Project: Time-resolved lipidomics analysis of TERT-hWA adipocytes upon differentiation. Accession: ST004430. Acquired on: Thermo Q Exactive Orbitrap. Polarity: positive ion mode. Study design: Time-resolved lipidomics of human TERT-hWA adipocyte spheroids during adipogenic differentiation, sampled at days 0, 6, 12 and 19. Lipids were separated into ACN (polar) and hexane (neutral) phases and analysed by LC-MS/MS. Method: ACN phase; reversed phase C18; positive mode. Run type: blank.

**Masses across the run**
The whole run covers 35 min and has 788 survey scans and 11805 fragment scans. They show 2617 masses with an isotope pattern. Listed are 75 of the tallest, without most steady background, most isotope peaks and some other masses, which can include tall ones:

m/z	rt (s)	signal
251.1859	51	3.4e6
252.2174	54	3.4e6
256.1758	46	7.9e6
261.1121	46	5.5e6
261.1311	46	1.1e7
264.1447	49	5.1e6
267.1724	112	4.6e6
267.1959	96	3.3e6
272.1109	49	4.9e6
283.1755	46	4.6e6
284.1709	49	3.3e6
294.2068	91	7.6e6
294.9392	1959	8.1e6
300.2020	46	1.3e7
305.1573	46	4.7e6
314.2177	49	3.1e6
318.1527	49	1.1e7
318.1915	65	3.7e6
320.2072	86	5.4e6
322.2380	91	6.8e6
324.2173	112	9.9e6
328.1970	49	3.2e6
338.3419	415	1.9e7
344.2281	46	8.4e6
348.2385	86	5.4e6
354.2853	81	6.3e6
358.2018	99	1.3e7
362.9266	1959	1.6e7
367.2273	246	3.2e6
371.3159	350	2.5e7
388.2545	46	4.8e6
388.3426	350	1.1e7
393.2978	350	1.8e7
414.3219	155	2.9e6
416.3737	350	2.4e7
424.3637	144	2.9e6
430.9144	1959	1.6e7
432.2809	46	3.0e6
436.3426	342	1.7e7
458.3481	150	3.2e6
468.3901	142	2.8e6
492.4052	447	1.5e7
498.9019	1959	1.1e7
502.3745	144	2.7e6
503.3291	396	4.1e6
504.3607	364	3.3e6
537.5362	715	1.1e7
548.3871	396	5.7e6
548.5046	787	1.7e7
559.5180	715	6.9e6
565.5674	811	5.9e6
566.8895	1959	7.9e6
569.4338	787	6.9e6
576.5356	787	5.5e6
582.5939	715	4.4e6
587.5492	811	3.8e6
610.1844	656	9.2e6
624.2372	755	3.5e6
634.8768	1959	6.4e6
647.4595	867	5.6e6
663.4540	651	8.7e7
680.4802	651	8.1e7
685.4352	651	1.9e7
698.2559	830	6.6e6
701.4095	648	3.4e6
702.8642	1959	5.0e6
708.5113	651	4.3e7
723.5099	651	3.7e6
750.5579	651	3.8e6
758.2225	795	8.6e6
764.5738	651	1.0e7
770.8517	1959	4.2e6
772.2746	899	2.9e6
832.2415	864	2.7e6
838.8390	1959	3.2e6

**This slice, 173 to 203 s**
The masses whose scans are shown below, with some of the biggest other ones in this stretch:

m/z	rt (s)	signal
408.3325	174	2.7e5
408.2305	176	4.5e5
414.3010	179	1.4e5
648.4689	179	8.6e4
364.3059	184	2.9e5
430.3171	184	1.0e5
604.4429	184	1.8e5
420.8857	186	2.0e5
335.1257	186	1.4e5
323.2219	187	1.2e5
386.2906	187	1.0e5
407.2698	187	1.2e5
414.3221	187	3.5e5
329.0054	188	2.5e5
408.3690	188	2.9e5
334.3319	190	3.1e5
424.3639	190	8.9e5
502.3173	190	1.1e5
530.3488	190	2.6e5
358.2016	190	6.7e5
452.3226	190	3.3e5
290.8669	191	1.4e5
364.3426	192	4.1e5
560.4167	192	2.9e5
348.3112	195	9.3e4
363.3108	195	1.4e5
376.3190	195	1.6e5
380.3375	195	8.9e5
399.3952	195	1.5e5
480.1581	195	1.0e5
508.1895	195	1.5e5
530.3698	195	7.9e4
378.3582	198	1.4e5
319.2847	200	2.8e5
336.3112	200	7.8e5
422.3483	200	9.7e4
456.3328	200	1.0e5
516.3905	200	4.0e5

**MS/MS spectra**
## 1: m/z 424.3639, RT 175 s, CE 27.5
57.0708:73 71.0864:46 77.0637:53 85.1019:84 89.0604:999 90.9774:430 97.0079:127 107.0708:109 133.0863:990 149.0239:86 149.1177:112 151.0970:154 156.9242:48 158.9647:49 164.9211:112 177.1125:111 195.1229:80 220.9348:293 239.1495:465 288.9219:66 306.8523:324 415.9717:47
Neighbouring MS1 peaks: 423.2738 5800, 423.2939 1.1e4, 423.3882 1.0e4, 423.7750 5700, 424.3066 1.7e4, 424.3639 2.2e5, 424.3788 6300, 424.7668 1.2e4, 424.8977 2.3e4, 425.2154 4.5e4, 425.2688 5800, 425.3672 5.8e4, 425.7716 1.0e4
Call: Tentatively Laureth-5, CCCCCCCCCCCCOCCOCCOCCOCCOCCO or a related isomer (C22H46O6, [M+NH4]+). Class: Organooxygen compounds.
Peak formulas, by exact mass: 57.0708 C4H9+ | 71.0864 C5H11+ | 85.1019 C6H13+ | 107.0708 C4H11O3+ | 149.1177 C7H17O3+ | 151.0970 C6H15O4+ | 195.1229 C8H19O5+ | 239.1495 C10H23O6+

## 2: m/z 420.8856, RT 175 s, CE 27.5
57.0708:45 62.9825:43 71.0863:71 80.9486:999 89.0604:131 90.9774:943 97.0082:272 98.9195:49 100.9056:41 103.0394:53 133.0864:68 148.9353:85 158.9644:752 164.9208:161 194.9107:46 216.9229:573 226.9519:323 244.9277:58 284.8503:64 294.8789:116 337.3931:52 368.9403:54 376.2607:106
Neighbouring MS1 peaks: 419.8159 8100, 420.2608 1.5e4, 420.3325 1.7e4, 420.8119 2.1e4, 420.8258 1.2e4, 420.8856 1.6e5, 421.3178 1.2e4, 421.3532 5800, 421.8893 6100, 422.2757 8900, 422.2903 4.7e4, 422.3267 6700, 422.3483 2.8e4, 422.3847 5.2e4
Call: Reads as inorganic or metal-containing ion.

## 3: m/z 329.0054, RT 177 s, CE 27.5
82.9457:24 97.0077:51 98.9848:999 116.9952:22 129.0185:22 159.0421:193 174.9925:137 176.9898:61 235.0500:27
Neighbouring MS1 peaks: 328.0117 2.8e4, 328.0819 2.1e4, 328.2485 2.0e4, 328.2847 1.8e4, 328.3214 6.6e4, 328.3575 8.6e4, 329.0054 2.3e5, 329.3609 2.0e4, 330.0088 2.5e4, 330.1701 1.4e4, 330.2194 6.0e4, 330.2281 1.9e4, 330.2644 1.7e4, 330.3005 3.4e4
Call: Best ion formula, uncertain: C9H19Cl3O4P+. What was isolated is the M+2 isotope of that ion.

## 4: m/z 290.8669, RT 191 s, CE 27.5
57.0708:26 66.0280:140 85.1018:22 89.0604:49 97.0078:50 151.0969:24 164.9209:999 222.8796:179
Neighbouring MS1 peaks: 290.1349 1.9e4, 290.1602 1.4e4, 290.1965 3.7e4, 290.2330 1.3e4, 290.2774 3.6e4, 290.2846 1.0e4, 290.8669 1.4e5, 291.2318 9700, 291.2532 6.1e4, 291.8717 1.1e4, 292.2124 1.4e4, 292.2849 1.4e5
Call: Reads as inorganic or metal-containing ion.

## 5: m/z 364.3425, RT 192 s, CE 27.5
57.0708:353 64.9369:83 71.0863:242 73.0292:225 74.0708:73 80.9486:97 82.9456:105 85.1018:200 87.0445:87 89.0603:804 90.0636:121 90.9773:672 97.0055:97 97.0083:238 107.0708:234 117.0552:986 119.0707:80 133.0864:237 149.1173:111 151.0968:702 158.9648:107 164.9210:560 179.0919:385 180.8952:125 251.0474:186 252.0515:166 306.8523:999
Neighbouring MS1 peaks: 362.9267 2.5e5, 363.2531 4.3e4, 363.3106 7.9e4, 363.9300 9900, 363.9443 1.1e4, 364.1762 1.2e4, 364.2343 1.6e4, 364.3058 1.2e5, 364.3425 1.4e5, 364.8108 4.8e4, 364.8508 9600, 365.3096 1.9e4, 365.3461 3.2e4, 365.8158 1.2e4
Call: Best ion formula, uncertain: C20H46NO4+. The spectrum may be mixed.
Peak formulas, by exact mass: 57.0708 C4H9+ | 71.0863 C5H11+ | 73.0292 C3H5O2+ | 85.1018 C6H13+ | 87.0445 C4H7O2+ | 107.0708 C4H11O3+ | 117.0552 C5H9O3+ | 119.0707 C5H11O3+ | 149.1173 C7H17O3+ | 151.0968 C6H15O4+

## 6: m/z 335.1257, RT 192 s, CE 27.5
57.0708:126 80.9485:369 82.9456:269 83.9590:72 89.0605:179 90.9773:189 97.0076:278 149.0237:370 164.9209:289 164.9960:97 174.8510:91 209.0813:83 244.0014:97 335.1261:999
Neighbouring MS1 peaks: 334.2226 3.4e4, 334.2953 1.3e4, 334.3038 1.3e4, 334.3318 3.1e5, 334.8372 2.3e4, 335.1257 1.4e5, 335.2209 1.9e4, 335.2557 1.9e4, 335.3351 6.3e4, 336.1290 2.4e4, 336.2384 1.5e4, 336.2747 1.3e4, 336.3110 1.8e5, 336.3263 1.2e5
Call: Composition C19H20NaO4+; not identified further. Another ion of the same compound would help confirm this. The spectrum may be mixed.

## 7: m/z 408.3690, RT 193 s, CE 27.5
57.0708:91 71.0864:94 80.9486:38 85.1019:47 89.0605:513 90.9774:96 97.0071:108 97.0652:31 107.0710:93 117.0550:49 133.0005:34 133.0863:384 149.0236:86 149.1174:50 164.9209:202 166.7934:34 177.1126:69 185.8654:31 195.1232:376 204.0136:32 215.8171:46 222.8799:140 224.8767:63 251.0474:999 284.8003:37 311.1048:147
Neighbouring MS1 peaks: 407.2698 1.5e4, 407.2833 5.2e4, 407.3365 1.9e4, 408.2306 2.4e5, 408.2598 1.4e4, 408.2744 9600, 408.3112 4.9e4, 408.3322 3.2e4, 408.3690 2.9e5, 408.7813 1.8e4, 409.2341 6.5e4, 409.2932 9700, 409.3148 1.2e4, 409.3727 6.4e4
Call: Best ion formula, uncertain: C22H50NO5+. Much of the strong signal is not assigned to this ion. The spectrum may be mixed.

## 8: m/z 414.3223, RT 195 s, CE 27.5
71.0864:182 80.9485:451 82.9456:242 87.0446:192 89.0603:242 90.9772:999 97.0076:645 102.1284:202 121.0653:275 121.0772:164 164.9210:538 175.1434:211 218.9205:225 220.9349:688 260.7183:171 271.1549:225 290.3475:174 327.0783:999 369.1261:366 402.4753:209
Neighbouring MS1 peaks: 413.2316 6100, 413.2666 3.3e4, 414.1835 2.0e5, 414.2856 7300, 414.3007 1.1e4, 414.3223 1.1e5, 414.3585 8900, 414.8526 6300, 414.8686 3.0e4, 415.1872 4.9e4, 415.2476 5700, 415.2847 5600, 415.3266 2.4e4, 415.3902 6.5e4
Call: Best ion formula, uncertain: C23H44NO5+. Much of the strong signal is not assigned to this ion. The spectrum may be mixed.

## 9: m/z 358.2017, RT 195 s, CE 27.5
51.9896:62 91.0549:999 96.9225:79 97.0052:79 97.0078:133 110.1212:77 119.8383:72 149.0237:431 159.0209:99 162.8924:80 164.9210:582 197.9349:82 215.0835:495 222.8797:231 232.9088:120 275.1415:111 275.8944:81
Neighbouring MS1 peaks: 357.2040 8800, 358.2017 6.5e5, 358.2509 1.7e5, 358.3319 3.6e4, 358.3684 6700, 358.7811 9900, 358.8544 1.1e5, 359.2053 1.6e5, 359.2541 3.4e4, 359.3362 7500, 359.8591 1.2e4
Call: Best ion formula, uncertain: C21H28NO4+. This spectrum alone may not be enough to confirm it. Much of the strong signal is not assigned to this ion.

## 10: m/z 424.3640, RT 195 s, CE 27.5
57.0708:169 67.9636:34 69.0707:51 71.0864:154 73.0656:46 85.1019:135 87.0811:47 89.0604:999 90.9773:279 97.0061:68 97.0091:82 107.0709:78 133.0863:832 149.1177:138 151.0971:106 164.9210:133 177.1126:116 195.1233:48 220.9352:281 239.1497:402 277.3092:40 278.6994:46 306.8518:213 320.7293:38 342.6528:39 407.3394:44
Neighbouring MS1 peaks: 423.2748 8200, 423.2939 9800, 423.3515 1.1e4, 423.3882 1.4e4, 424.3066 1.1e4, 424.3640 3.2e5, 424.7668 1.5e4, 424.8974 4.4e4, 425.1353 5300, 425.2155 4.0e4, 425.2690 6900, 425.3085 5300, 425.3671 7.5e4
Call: Tentatively Laureth-5, CCCCCCCCCCCCOCCOCCOCCOCCOCCO or a related isomer (C22H46O6, [M+NH4]+).
Peak formulas, by exact mass: 57.0708 C4H9+ | 69.0707 C5H9+ | 71.0864 C5H11+ | 73.0656 C4H9O+ | 85.1019 C6H13+ | 87.0811 C5H11O+ | 107.0709 C4H11O3+ | 149.1177 C7H17O3+ | 151.0971 C6H15O4+ | 195.1233 C8H19O5+ | 239.1497 C10H23O6+

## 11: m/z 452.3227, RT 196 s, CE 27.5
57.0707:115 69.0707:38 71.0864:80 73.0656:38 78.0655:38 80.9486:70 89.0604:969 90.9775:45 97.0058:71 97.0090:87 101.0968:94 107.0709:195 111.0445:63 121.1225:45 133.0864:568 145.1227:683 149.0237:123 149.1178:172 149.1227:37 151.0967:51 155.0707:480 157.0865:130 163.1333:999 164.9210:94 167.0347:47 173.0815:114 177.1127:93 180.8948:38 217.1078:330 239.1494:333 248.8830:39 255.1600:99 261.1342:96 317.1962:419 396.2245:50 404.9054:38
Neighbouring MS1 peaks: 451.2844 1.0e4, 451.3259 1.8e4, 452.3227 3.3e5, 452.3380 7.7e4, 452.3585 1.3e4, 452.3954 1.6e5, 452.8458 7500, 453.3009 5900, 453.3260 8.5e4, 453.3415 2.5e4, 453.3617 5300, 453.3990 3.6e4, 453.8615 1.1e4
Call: Likely Bis[2-(2-butoxyethoxy)ethyl] hexandioate, CCCCOCCOCCOC(=O)CCCCC(=O)OCCOCCOCCCC (C22H42O8, [M+NH4]+).
Peak formulas, by exact mass: 57.0707 C4H9+ (*CCCC) | 71.0864 C5H11+ | 89.0604 C4H9O2+ | 101.0968 C6H13O+ (*CCOCCCC) | 107.0709 C4H11O3+ | 111.0445 C6H7O2+ | 133.0864 C6H13O3+ | 145.1227 C8H17O2+ (*CCOCCOCCCC) | 149.0237 C8H5O3+ | 149.1178 C7H17O3+ | 151.0967 C6H15O4+ | 155.0707 C8H11O3+ | 157.0865 C8H13O3+ | 163.1333 C8H19O3+ (*OCCOCCOCCCC) | 167.0347 C8H7O4+ | 173.0815 C8H13O4+ | 177.1127 C8H17O4+ | 217.1078 C10H17O5+ | 239.1494 C10H23O6+
Candidates for C22H42O8 [M+NH4]+, with the chance of each: 0.71 Bis[2-(2-butoxyethoxy)ethyl] hexandioate, CCCCOCCOCCOC(=O)CCCCC(=O)OCCOCCOCCCC | 0.29 other

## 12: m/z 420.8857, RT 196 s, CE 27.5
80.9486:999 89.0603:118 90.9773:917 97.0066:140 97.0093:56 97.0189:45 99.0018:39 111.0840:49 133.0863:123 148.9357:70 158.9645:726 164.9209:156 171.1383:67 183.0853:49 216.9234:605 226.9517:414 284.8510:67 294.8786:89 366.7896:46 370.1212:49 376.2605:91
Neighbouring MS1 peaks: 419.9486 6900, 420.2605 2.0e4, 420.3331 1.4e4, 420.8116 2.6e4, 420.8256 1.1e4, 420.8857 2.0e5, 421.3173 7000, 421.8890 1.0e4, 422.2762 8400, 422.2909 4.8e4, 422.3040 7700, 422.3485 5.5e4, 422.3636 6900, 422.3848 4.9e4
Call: Reads as inorganic or metal-containing ion.

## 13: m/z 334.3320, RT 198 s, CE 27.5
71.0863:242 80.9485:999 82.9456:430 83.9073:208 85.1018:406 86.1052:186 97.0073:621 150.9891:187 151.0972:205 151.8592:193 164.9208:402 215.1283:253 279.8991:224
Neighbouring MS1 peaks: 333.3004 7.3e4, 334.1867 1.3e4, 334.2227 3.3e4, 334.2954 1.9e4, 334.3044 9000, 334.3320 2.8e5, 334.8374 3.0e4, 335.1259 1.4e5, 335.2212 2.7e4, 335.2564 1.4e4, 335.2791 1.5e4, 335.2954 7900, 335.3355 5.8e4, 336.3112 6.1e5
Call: Low-mass fragments fit 85.1018 C6H13+. Formula: undetermined. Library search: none.

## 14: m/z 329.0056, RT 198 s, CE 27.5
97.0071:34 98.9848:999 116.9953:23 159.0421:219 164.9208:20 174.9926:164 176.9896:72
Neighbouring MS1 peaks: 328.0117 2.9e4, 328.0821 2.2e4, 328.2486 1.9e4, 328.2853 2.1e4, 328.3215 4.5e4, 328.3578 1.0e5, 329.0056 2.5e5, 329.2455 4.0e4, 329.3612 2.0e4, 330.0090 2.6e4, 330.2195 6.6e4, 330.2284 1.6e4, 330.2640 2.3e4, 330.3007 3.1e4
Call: Best ion formula, uncertain: C9H19Cl3O4P+. What was isolated is the M+2 isotope of that ion.

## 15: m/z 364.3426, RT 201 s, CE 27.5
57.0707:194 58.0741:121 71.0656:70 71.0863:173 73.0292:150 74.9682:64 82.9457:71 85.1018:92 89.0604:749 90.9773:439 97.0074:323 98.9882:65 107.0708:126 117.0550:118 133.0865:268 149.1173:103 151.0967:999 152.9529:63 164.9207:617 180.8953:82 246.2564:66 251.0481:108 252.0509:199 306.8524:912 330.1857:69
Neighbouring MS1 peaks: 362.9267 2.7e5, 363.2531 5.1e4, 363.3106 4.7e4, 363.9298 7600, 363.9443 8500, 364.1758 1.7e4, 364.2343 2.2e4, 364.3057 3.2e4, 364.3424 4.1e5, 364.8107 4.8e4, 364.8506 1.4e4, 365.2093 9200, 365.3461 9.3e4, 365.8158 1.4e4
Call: Tentatively 2-[2-(2-tetradecoxyethoxy)ethoxy]ethanol, CCCCCCCCCCCCCCOCCOCCOCCO or a related isomer (C20H42O4, [M+NH4]+).
Peak formulas, by exact mass: 57.0707 C4H9+ | 71.0863 C5H11+ | 73.0292 C3H5O2+ | 85.1018 C6H13+ | 107.0708 C4H11O3+ | 117.0550 C5H9O3+ | 149.1173 C7H17O3+ | 151.0967 C6H15O4+

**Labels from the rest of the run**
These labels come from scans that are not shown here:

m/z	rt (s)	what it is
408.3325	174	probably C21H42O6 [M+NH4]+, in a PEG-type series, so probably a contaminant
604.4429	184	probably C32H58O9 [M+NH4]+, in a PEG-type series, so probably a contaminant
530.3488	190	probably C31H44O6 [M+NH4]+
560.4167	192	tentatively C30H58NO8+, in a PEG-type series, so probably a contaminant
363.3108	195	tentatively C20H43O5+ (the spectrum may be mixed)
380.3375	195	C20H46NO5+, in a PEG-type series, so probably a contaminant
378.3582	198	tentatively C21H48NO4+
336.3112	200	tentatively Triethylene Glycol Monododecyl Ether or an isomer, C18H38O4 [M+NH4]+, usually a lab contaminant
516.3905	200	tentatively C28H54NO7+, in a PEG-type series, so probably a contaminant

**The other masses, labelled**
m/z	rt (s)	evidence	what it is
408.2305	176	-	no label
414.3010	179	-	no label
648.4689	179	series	likely a PEG-type polymer or detergent, in a series with steps of C2H4O
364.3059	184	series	likely a PEG-type polymer or detergent, in a series with steps of C2H4O
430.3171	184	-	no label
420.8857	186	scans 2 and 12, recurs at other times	probably an inorganic or metal-containing ion (perhaps background, or a peak's tail)
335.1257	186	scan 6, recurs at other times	probably C19H20NaO4+ (the spectrum may be mixed) (perhaps background, or a peak's tail)
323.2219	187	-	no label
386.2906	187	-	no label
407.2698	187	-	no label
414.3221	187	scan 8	tentatively C23H44NO5+ (the spectrum may be mixed), in a PEG-type series, so probably a contaminant
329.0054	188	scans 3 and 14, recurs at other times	perhaps an isotope peak of C9H19Cl3O4P+ (perhaps background, or a peak's tail)
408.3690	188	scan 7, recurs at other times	tentatively C22H50NO5+ (the spectrum may be mixed) (perhaps background, or a peak's tail)
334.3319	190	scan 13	no label
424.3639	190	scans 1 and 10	tentatively Laureth-5 or an isomer, C22H46O6 [M+NH4]+, usually a lab contaminant
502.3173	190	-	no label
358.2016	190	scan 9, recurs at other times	tentatively C21H28NO4+ (the spectrum may be mixed) (perhaps background, or a peak's tail)
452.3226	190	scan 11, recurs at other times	likely Bis[2-(2-butoxyethoxy)ethyl] hexandioate, C22H42O8 [M+NH4]+, usually a lab contaminant (perhaps background, or a peak's tail)
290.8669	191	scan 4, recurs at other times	probably an inorganic or metal-containing ion (perhaps background, or a peak's tail)
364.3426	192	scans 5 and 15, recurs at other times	tentatively 2-[2-(2-tetradecoxyethoxy)ethoxy]ethanol or an isomer, C20H42O4 [M+NH4]+, usually a lab contaminant (perhaps background, or a peak's tail)
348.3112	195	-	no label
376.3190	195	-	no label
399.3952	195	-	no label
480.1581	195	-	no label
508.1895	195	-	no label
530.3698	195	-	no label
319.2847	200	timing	probably [M+H]+ of the molecule that gives 336.3112 (tentatively Triethylene Glycol Monododecyl Ether or an isomer), usually a lab contaminant
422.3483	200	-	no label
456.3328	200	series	likely a PEG-type polymer or detergent, in a series with steps of C2H4O

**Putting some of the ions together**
- At 200 s, 2 masses probably come from one molecule, tentatively Triethylene Glycol Monododecyl Ether or an isomer (C18H38O4), usually a lab contaminant: 336.3112 [M+NH4]+ and 319.2847 [M+H]+.